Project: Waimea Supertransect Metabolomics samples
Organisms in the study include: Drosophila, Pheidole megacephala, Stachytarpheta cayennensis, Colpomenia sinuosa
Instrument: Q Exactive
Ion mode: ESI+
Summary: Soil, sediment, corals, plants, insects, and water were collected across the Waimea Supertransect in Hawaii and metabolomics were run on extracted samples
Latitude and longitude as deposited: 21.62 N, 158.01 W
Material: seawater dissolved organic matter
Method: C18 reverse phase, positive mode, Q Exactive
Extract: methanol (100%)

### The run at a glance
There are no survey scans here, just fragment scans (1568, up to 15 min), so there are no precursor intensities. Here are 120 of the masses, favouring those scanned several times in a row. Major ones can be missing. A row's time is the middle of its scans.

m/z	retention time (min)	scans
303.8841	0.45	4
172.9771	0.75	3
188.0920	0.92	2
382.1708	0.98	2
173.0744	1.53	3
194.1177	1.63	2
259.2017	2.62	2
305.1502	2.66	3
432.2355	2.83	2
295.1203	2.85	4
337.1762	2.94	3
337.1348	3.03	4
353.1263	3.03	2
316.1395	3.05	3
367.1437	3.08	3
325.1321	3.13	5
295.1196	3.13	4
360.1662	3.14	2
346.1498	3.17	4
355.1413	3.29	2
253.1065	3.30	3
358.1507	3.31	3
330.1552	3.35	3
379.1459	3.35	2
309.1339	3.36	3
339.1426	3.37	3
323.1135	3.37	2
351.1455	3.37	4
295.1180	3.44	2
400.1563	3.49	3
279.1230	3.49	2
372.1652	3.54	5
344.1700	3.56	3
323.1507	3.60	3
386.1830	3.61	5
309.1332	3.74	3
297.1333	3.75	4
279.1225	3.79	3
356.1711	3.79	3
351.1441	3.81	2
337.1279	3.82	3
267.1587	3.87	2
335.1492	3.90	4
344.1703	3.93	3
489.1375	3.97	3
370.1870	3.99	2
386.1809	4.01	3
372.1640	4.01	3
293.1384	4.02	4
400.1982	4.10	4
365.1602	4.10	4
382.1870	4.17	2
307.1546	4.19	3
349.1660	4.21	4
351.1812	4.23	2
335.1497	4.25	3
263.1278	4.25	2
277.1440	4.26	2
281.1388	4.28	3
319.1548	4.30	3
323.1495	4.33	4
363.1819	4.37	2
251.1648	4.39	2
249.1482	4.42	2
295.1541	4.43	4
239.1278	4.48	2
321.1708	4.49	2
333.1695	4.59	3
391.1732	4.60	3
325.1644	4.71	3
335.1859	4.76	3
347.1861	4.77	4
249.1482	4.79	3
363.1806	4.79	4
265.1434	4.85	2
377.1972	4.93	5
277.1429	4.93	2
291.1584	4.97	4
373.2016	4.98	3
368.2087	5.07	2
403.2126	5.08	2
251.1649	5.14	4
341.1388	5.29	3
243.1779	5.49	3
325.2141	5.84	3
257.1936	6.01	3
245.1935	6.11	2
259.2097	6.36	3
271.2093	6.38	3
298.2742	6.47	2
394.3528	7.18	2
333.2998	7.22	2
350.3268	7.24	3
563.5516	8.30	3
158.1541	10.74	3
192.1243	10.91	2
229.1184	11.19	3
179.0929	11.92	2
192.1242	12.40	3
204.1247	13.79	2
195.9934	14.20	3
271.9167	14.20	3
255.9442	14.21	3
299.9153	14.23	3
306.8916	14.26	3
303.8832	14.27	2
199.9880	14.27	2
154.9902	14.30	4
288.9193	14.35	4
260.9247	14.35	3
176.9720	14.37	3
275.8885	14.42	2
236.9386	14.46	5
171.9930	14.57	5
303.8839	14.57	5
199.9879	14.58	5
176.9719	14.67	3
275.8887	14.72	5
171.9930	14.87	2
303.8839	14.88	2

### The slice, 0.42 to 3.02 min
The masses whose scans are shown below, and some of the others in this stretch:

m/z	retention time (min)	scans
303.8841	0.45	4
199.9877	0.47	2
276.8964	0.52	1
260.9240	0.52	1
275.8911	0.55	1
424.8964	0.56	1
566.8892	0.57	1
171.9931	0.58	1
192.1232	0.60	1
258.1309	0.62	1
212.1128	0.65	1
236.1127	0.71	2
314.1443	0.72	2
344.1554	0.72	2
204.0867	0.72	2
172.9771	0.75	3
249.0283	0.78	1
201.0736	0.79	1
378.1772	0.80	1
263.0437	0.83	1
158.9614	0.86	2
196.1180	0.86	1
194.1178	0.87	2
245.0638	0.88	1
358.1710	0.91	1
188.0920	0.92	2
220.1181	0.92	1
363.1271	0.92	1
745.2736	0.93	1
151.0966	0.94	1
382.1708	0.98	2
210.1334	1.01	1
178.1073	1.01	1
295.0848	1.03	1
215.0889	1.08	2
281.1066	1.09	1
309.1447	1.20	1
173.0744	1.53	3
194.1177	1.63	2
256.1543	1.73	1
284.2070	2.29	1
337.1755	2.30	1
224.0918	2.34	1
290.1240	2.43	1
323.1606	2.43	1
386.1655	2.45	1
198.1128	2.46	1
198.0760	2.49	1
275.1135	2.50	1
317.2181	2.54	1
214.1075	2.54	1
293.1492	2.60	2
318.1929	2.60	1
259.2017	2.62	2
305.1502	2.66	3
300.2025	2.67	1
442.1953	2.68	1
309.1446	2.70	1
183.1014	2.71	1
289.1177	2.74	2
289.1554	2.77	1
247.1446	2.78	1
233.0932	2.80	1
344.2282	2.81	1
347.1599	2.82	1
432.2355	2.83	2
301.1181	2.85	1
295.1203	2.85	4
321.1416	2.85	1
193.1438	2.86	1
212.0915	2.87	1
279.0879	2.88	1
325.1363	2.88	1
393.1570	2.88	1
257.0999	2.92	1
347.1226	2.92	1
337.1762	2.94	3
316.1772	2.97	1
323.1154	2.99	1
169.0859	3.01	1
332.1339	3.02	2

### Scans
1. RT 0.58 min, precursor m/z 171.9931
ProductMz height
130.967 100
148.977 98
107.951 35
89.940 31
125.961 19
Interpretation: Reads as inorganic or metal-containing ion.

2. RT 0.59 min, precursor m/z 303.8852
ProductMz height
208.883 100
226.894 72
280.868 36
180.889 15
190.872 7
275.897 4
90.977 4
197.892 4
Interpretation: Reads as inorganic or metal-containing ion.

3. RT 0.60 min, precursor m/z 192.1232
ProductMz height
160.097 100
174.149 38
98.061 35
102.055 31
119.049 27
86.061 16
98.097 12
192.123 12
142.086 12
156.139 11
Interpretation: C8H18NO4+; most likely C8H17NO4 as [M+H]+. No structure assigned. Likely class: Organooxygen compounds.
Peaks: 86.061 = C4H8NO+ | 98.061 = C5H8NO+ | 98.097 = C6H12N+ (loss of C2H6O4) | 102.055 = C4H8NO2+ (loss of C4H10O2) | 142.086 = C7H12NO2+ | 160.097 = C7H14NO3+ (loss of CH4O) | 192.123 = C8H18NO4+ precursor

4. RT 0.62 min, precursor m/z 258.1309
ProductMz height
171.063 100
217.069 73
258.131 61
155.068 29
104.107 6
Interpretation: C10H21NNaO5+; most likely C10H21NO5 as [M+Na]+. No structure assigned. This ion alone may not settle the call.
Peaks: 104.107 = C5H14NO+ | 155.068 = C6H12NaO3+ | 171.063 = C6H12NaO4+ (loss of C4H9NO) | 258.131 = C10H21NNaO5+ precursor

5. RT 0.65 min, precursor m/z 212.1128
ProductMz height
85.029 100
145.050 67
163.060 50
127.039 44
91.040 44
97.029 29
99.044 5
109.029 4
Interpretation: Tentatively Methyl beta-galactoside, COC1OC(CO)C(O)C(O)C1O or a related isomer (C7H14O6, [M+NH4]+). Likely class: Organooxygen compounds.
Peaks: 85.029 = C4H5O2+ | 91.040 = C3H7O3+ | 97.029 = C5H5O2+ | 99.044 = C5H7O2+ | 109.029 = C6H5O2+ | 127.039 = C6H7O3+ | 145.050 = C6H9O4+ | 163.060 = C6H11O5+

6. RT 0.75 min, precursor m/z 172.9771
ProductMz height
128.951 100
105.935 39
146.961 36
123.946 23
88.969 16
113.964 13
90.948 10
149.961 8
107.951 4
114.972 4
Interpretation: Reads as inorganic or metal-containing ion.

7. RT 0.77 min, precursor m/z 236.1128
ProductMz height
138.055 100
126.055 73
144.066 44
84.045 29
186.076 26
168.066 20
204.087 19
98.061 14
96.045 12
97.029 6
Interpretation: Likely Methyl 2-acetamido-2-deoxy-glucopyranoside, COC1OC(CO)C(O)C(O)C1NC(C)=O or a close isomer (C9H17NO6, [M+H]+). Likely class: Organooxygen compounds.
Peaks: 84.045 = C4H6NO+ | 96.045 = C5H6NO+ | 97.029 = C5H5O2+ | 98.061 = C5H8NO+ | 126.055 = C6H8NO2+ | 138.055 = C7H8NO2+ | 144.066 = C6H10NO3+ (loss of C3H8O3) | 168.066 = C8H10NO3+ | 186.076 = C8H12NO4+ | 204.087 = C8H14NO5+ (loss of CH4O)

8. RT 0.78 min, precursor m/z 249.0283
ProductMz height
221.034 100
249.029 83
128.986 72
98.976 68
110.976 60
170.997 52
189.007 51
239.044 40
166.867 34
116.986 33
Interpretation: Probably not a sample metabolite as such: calcium adduct ion, CaC7H13O7+.

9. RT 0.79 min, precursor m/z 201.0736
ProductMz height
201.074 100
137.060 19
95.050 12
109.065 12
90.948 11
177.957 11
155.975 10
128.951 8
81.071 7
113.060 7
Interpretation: Reads as inorganic or metal-containing ion. A better scan would help confirm this.

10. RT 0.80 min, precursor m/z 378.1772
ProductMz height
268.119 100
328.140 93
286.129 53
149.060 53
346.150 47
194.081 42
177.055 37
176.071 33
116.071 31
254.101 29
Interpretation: Probably not a sample metabolite as such: calcium adduct ion, CaC13H33NO7Na+.

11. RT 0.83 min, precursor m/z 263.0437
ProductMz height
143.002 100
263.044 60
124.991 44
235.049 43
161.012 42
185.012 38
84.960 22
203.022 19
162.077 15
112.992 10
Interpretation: Probably not a sample metabolite as such: calcium adduct ion, CaC8H15O7+.

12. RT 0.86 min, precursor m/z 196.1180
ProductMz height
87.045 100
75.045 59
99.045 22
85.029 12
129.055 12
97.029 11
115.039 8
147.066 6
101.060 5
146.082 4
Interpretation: Ion formula C7H18NO5+; adduct and structure open. Likely class: Organooxygen compounds.
Peaks: 75.045 = C3H7O2+ | 85.029 = C4H5O2+ | 87.045 = C4H7O2+ | 97.029 = C5H5O2+ | 99.045 = C5H7O2+ | 101.060 = C5H9O2+ | 115.039 = C5H7O3+ | 129.055 = C6H9O3+ | 147.066 = C6H11O4+

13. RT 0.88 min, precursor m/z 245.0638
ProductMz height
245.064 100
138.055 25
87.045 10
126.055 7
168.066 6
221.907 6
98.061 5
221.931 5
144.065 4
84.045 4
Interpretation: Small ions: 98.061 C5H8NO+, 87.045 C4H7O2+, 84.045 C4H6NO+. Often a marker: 84.045 (glutamate or glutamine fragment); isomers are possible.

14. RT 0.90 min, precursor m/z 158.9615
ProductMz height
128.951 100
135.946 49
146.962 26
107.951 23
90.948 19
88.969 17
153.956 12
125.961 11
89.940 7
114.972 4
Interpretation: Reads as salt cluster ion.

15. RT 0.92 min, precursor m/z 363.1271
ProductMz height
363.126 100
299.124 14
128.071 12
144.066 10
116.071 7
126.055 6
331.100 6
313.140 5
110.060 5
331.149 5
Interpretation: Ion formula C13H24NaO10+; adduct and structure open. This ion alone may not settle the call.

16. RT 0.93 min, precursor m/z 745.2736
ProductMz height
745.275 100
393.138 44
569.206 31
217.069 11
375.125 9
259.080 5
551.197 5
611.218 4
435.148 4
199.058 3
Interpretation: C28H50NaO21+; most likely C28H50O21 as [M+Na]+. No structure assigned. Likely class: Organooxygen compounds.
Peaks: 199.058 = C7H12NaO5+ | 217.069 = C7H14NaO6+ | 259.080 = C9H16NaO7+ | 375.125 = C23H19O5+ | 393.138 = C14H26NaO11+ | 435.148 = C16H28NaO12+ | 551.197 = C21H36NaO15+ | 745.275 = C28H50NaO21+ precursor

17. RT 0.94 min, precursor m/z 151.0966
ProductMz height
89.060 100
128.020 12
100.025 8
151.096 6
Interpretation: [M+H]+ of C6H14O4, probably Triethylene glycol, OCCOCCOCCO. Likely class: Organooxygen compounds.
Peaks: 89.060 = C4H9O2+ (loss of C2H6O2) | 151.096 = C6H15O4+ precursor
Possible structures for C6H14O4 [M+H]+ (probability): Triethylene glycol, OCCOCCOCCO 72% | other 28%

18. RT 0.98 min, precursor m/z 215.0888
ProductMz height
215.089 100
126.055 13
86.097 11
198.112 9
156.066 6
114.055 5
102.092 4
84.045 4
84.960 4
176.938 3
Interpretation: Not annotated.

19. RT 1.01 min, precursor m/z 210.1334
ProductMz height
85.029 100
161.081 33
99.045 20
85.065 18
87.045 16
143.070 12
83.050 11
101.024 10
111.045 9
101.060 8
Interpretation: Ion formula C8H20NO5+; adduct and structure open. Likely class: Organooxygen compounds.
Peaks: 83.050 = C5H7O+ | 85.029 = C4H5O2+ | 85.065 = C5H9O+ | 87.045 = C4H7O2+ | 99.045 = C5H7O2+ | 101.024 = C4H5O3+ | 101.060 = C5H9O2+ | 111.045 = C6H7O2+ | 143.070 = C7H11O3+ | 161.081 = C7H13O4+

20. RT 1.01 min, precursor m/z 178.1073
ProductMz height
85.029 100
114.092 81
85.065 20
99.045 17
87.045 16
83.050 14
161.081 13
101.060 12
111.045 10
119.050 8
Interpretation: Ion formula C7H16NO4+; adduct and structure open.
Peaks: 83.050 = C5H7O+ | 85.029 = C4H5O2+ | 85.065 = C5H9O+ (loss of C2H7NO3) | 87.045 = C4H7O2+ (loss of C3H9NO2) | 99.045 = C5H7O2+ | 101.060 = C5H9O2+ (loss of C2H7NO2) | 111.045 = C6H7O2+ | 161.081 = C7H13O4+ (loss of NH3)

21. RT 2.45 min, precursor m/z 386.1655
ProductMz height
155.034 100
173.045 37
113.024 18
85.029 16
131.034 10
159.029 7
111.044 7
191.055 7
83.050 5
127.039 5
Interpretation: C14H28NO11+; most likely C14H24O11 as [M+NH4]+. No structure assigned. Likely class: Organooxygen compounds.
Peaks: 83.050 = C5H7O+ | 85.029 = C4H5O2+ | 111.044 = C6H7O2+ | 113.024 = C5H5O3+ | 127.039 = C6H7O3+ | 131.034 = C5H7O4+ | 155.034 = C7H7O4+ | 159.029 = C6H7O5+ | 173.045 = C7H9O5+ | 191.055 = C7H11O6+

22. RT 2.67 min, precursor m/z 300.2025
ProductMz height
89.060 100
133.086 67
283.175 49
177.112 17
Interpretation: Hexaethylene glycol, OCCOCCOCCOCCOCCOCCO; C12H26O7, [M+NH4]+. No standard was run. Likely class: Organooxygen compounds.
Peaks: 89.060 = C4H9O2+ | 133.086 = C6H13O3+ | 283.175 = C12H27O7+ (loss of NH3)
Possible structures for C12H26O7 [M+NH4]+ (probability): Hexaethylene glycol, OCCOCCOCCOCCOCCOCCO 95% | other 5%

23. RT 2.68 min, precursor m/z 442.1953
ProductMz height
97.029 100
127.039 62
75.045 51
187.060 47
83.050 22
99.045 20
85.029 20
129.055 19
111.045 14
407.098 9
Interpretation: Small ions: 111.045 C6H7O2+, 99.045 C5H7O2+, 97.029 C5H5O2+, 85.029 C4H5O2+, 83.050 C5H7O+, 75.045 C3H7O2+.

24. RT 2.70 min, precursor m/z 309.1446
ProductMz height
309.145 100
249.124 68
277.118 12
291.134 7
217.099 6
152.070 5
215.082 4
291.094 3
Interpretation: C15H21N2O5+; most likely C15H20N2O5 as [M+H]+. No structure assigned.
Peaks: 152.070 = C8H10NO2+ | 215.082 = C12H11N2O2+ | 249.124 = C13H17N2O3+ (loss of C2H4O2) | 277.118 = C14H17N2O4+ (loss of CH4O) | 291.134 = C15H19N2O4+ (loss of H2O) | 309.145 = C15H21N2O5+ precursor

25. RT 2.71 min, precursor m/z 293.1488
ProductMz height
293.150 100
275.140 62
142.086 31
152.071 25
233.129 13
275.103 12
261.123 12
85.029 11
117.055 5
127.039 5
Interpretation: Ion formula C15H21N2O4+; adduct and structure open.
Peaks: 85.029 = C4H5O2+ | 117.055 = C5H9O3+ | 127.039 = C6H7O3+ | 142.086 = C7H12NO2+ | 152.071 = C8H10NO2+ | 233.129 = C13H17N2O2+ (loss of C2H4O2) | 261.123 = C14H17N2O3+ (loss of CH4O) | 275.140 = C15H19N2O3+ (loss of H2O) | 293.150 = C15H21N2O4+ precursor

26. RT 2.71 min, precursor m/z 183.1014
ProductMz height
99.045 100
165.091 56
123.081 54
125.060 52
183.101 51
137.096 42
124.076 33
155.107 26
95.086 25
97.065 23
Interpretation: Ion formula C10H15O3+; adduct and structure open.
Peaks: 95.086 = C7H11+ (loss of C3H4O3) | 97.065 = C6H9O+ (loss of C4H6O2) | 99.045 = C5H7O2+ (loss of C5H8O) | 123.081 = C8H11O+ (loss of C2H4O2) | 125.060 = C7H9O2+ (loss of C3H6O) | 137.096 = C9H13O+ (loss of CH2O2) | 155.107 = C9H15O2+ (loss of CO) | 165.091 = C10H13O2+ (loss of H2O) | 183.101 = C10H15O3+ precursor

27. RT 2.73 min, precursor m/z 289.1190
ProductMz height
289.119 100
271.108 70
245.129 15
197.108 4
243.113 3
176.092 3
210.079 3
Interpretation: C15H17N2O4+; most likely C15H16N2O4 as [M+H]+. No structure assigned.
Peaks: 197.108 = C13H13N2+ (loss of C2H4O4) | 243.113 = C14H15N2O2+ (loss of CH2O2) | 245.129 = C14H17N2O2+ (loss of CO2) | 271.108 = C15H15N2O3+ (loss of H2O) | 289.119 = C15H17N2O4+ precursor

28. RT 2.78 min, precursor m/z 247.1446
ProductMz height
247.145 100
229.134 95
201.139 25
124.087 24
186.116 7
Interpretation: Ion formula C14H19N2O2+; adduct and structure open.
Peaks: 201.139 = C13H17N2+ (loss of CH2O2) | 229.134 = C14H17N2O+ (loss of H2O) | 247.145 = C14H19N2O2+ precursor

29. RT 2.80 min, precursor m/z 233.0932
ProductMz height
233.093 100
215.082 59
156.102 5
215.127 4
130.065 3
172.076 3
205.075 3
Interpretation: C12H13N2O3+; most likely C12H12N2O3 as [M+H]+. No structure assigned.
Peaks: 130.065 = C9H8N+ | 172.076 = C11H10NO+ (loss of CH3NO2) | 215.082 = C12H11N2O2+ (loss of H2O) | 233.093 = C12H13N2O3+ precursor

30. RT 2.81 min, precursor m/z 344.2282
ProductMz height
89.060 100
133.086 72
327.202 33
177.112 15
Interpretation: heptaethylene glycol, OCCOCCOCCOCCOCCOCCOCCO; C14H30O8, [M+NH4]+. No standard was run. Likely class: Organooxygen compounds.
Peaks: 89.060 = C4H9O2+ | 133.086 = C6H13O3+ | 177.112 = C8H17O4+ | 327.202 = C14H31O8+ (loss of NH3)
Possible structures for C14H30O8 [M+NH4]+ (probability): heptaethylene glycol, OCCOCCOCCOCCOCCOCCOCCO 96% | other 4%

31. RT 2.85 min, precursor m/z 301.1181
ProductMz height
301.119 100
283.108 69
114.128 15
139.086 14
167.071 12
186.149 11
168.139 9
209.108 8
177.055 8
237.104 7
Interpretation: C16H17N2O4+; most likely C16H16N2O4 as [M+H]+. No structure assigned.
Peaks: 139.086 = C7H11N2O+ | 167.071 = C9H11O3+ | 177.055 = C10H9O3+ | 209.108 = C14H13N2+ (loss of C2H4O4) | 237.104 = C15H13N2O+ (loss of CH2O2 + H2O) | 283.108 = C16H15N2O3+ (loss of H2O) | 301.119 = C16H17N2O4+ precursor

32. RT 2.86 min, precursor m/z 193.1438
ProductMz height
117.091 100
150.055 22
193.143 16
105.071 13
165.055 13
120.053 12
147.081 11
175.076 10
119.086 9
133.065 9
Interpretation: C9H21O4+; most likely C9H20O4 as [M+H]+. No structure assigned.
Peaks: 105.071 = C8H9+ | 117.091 = C6H13O2+ (loss of C3H8O2) | 193.143 = C9H21O4+ precursor

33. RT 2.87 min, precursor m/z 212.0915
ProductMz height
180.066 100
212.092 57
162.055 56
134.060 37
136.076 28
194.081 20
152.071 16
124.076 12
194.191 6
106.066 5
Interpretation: Ion formula C10H14NO4+; adduct and structure open.
Peaks: 106.066 = C7H8N+ | 124.076 = C7H10NO+ (loss of C3H4O3) | 134.060 = C8H8NO+ (loss of C2H6O3) | 136.076 = C8H10NO+ (loss of C2H4O3) | 152.071 = C8H10NO2+ (loss of C2H4O2) | 162.055 = C9H8NO2+ | 180.066 = C9H10NO3+ (loss of CH4O) | 194.081 = C10H12NO3+ (loss of H2O) | 212.092 = C10H14NO4+ precursor

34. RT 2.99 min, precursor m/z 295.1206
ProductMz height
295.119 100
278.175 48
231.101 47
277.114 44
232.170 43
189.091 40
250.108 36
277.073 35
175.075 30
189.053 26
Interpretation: Reads as metal adduct ion.

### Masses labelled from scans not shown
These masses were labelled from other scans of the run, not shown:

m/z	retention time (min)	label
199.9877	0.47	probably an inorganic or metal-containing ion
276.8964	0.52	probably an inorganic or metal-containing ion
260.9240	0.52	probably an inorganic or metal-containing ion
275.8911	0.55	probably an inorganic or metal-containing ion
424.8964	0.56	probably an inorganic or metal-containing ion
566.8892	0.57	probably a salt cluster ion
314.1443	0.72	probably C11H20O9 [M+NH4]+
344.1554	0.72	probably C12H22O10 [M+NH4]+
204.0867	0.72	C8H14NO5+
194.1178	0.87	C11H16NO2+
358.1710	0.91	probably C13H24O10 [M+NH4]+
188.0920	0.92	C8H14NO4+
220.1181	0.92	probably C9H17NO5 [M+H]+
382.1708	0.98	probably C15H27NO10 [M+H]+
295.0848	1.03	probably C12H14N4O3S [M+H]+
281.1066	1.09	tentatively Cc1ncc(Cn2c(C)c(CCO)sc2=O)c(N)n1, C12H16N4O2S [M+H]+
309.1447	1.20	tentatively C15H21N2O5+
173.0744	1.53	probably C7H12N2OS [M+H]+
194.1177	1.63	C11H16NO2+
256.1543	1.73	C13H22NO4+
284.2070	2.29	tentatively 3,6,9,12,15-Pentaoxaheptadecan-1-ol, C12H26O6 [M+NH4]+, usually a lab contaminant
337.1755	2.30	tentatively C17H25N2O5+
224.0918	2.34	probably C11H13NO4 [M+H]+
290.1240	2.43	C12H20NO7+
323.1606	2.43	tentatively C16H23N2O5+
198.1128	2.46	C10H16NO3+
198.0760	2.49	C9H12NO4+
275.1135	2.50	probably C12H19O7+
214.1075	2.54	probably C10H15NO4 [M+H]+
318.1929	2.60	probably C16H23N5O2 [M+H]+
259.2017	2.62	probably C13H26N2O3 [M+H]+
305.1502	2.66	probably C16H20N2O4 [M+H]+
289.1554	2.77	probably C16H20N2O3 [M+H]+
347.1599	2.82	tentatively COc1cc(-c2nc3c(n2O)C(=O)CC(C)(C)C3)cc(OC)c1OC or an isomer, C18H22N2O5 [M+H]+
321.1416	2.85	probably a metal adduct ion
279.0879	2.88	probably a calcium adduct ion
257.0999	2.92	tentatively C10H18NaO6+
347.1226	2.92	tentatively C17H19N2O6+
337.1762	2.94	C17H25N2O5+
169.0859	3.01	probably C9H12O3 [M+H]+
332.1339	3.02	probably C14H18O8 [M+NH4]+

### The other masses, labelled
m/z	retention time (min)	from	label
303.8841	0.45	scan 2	probably an inorganic or metal-containing ion
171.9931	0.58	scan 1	probably an inorganic or metal-containing ion
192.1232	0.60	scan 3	probably C8H17NO4 [M+H]+
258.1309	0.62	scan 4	probably C10H21NO5 [M+Na]+
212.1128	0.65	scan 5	tentatively Methyl beta-galactoside or an isomer, C7H14O6 [M+NH4]+
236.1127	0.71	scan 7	likely Methyl 2-acetamido-2-deoxy-glucopyranoside or an isomer, C9H17NO6 [M+H]+
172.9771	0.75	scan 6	probably an inorganic or metal-containing ion
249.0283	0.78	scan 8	probably a calcium adduct ion
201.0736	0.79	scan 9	probably an inorganic or metal-containing ion
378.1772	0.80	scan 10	probably a calcium adduct ion
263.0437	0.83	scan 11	probably a calcium adduct ion
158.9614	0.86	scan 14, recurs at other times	probably a salt cluster ion (perhaps background, or a peak's tail)
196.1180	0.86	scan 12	C7H18NO5+
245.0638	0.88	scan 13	unlabelled
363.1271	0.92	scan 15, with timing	probably [M+Na]+ of the molecule that gives 358.1710 (C13H24O10)
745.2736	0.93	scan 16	probably C28H50O21 [M+Na]+
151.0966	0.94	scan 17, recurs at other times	likely Triethylene glycol, C6H14O4 [M+H]+, usually a lab contaminant (perhaps background, or a peak's tail)
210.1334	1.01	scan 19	C8H20NO5+
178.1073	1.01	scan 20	C7H16NO4+
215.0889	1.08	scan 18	unlabelled
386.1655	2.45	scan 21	probably C14H24O11 [M+NH4]+
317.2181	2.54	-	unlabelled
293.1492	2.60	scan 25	C15H21N2O4+
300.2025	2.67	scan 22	Hexaethylene glycol, C12H26O7 [M+NH4]+, usually a lab contaminant
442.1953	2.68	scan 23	unlabelled
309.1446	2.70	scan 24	probably C15H20N2O5 [M+H]+
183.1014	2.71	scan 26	C10H15O3+
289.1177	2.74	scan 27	probably C15H16N2O4 [M+H]+
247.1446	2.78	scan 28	C14H19N2O2+
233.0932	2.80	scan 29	probably C12H12N2O3 [M+H]+
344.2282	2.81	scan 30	heptaethylene glycol, C14H30O8 [M+NH4]+, usually a lab contaminant
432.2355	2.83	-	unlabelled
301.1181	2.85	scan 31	probably C16H16N2O4 [M+H]+
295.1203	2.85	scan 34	probably a metal adduct ion
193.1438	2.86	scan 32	probably C9H20O4 [M+H]+
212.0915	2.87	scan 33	C10H14NO4+
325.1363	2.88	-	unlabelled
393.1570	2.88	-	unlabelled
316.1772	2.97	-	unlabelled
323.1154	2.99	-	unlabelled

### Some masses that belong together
- At 0.91 min, 2 masses probably come from one molecule, C13H24O10: 358.1710 [M+NH4]+ and 363.1271 [M+Na]+.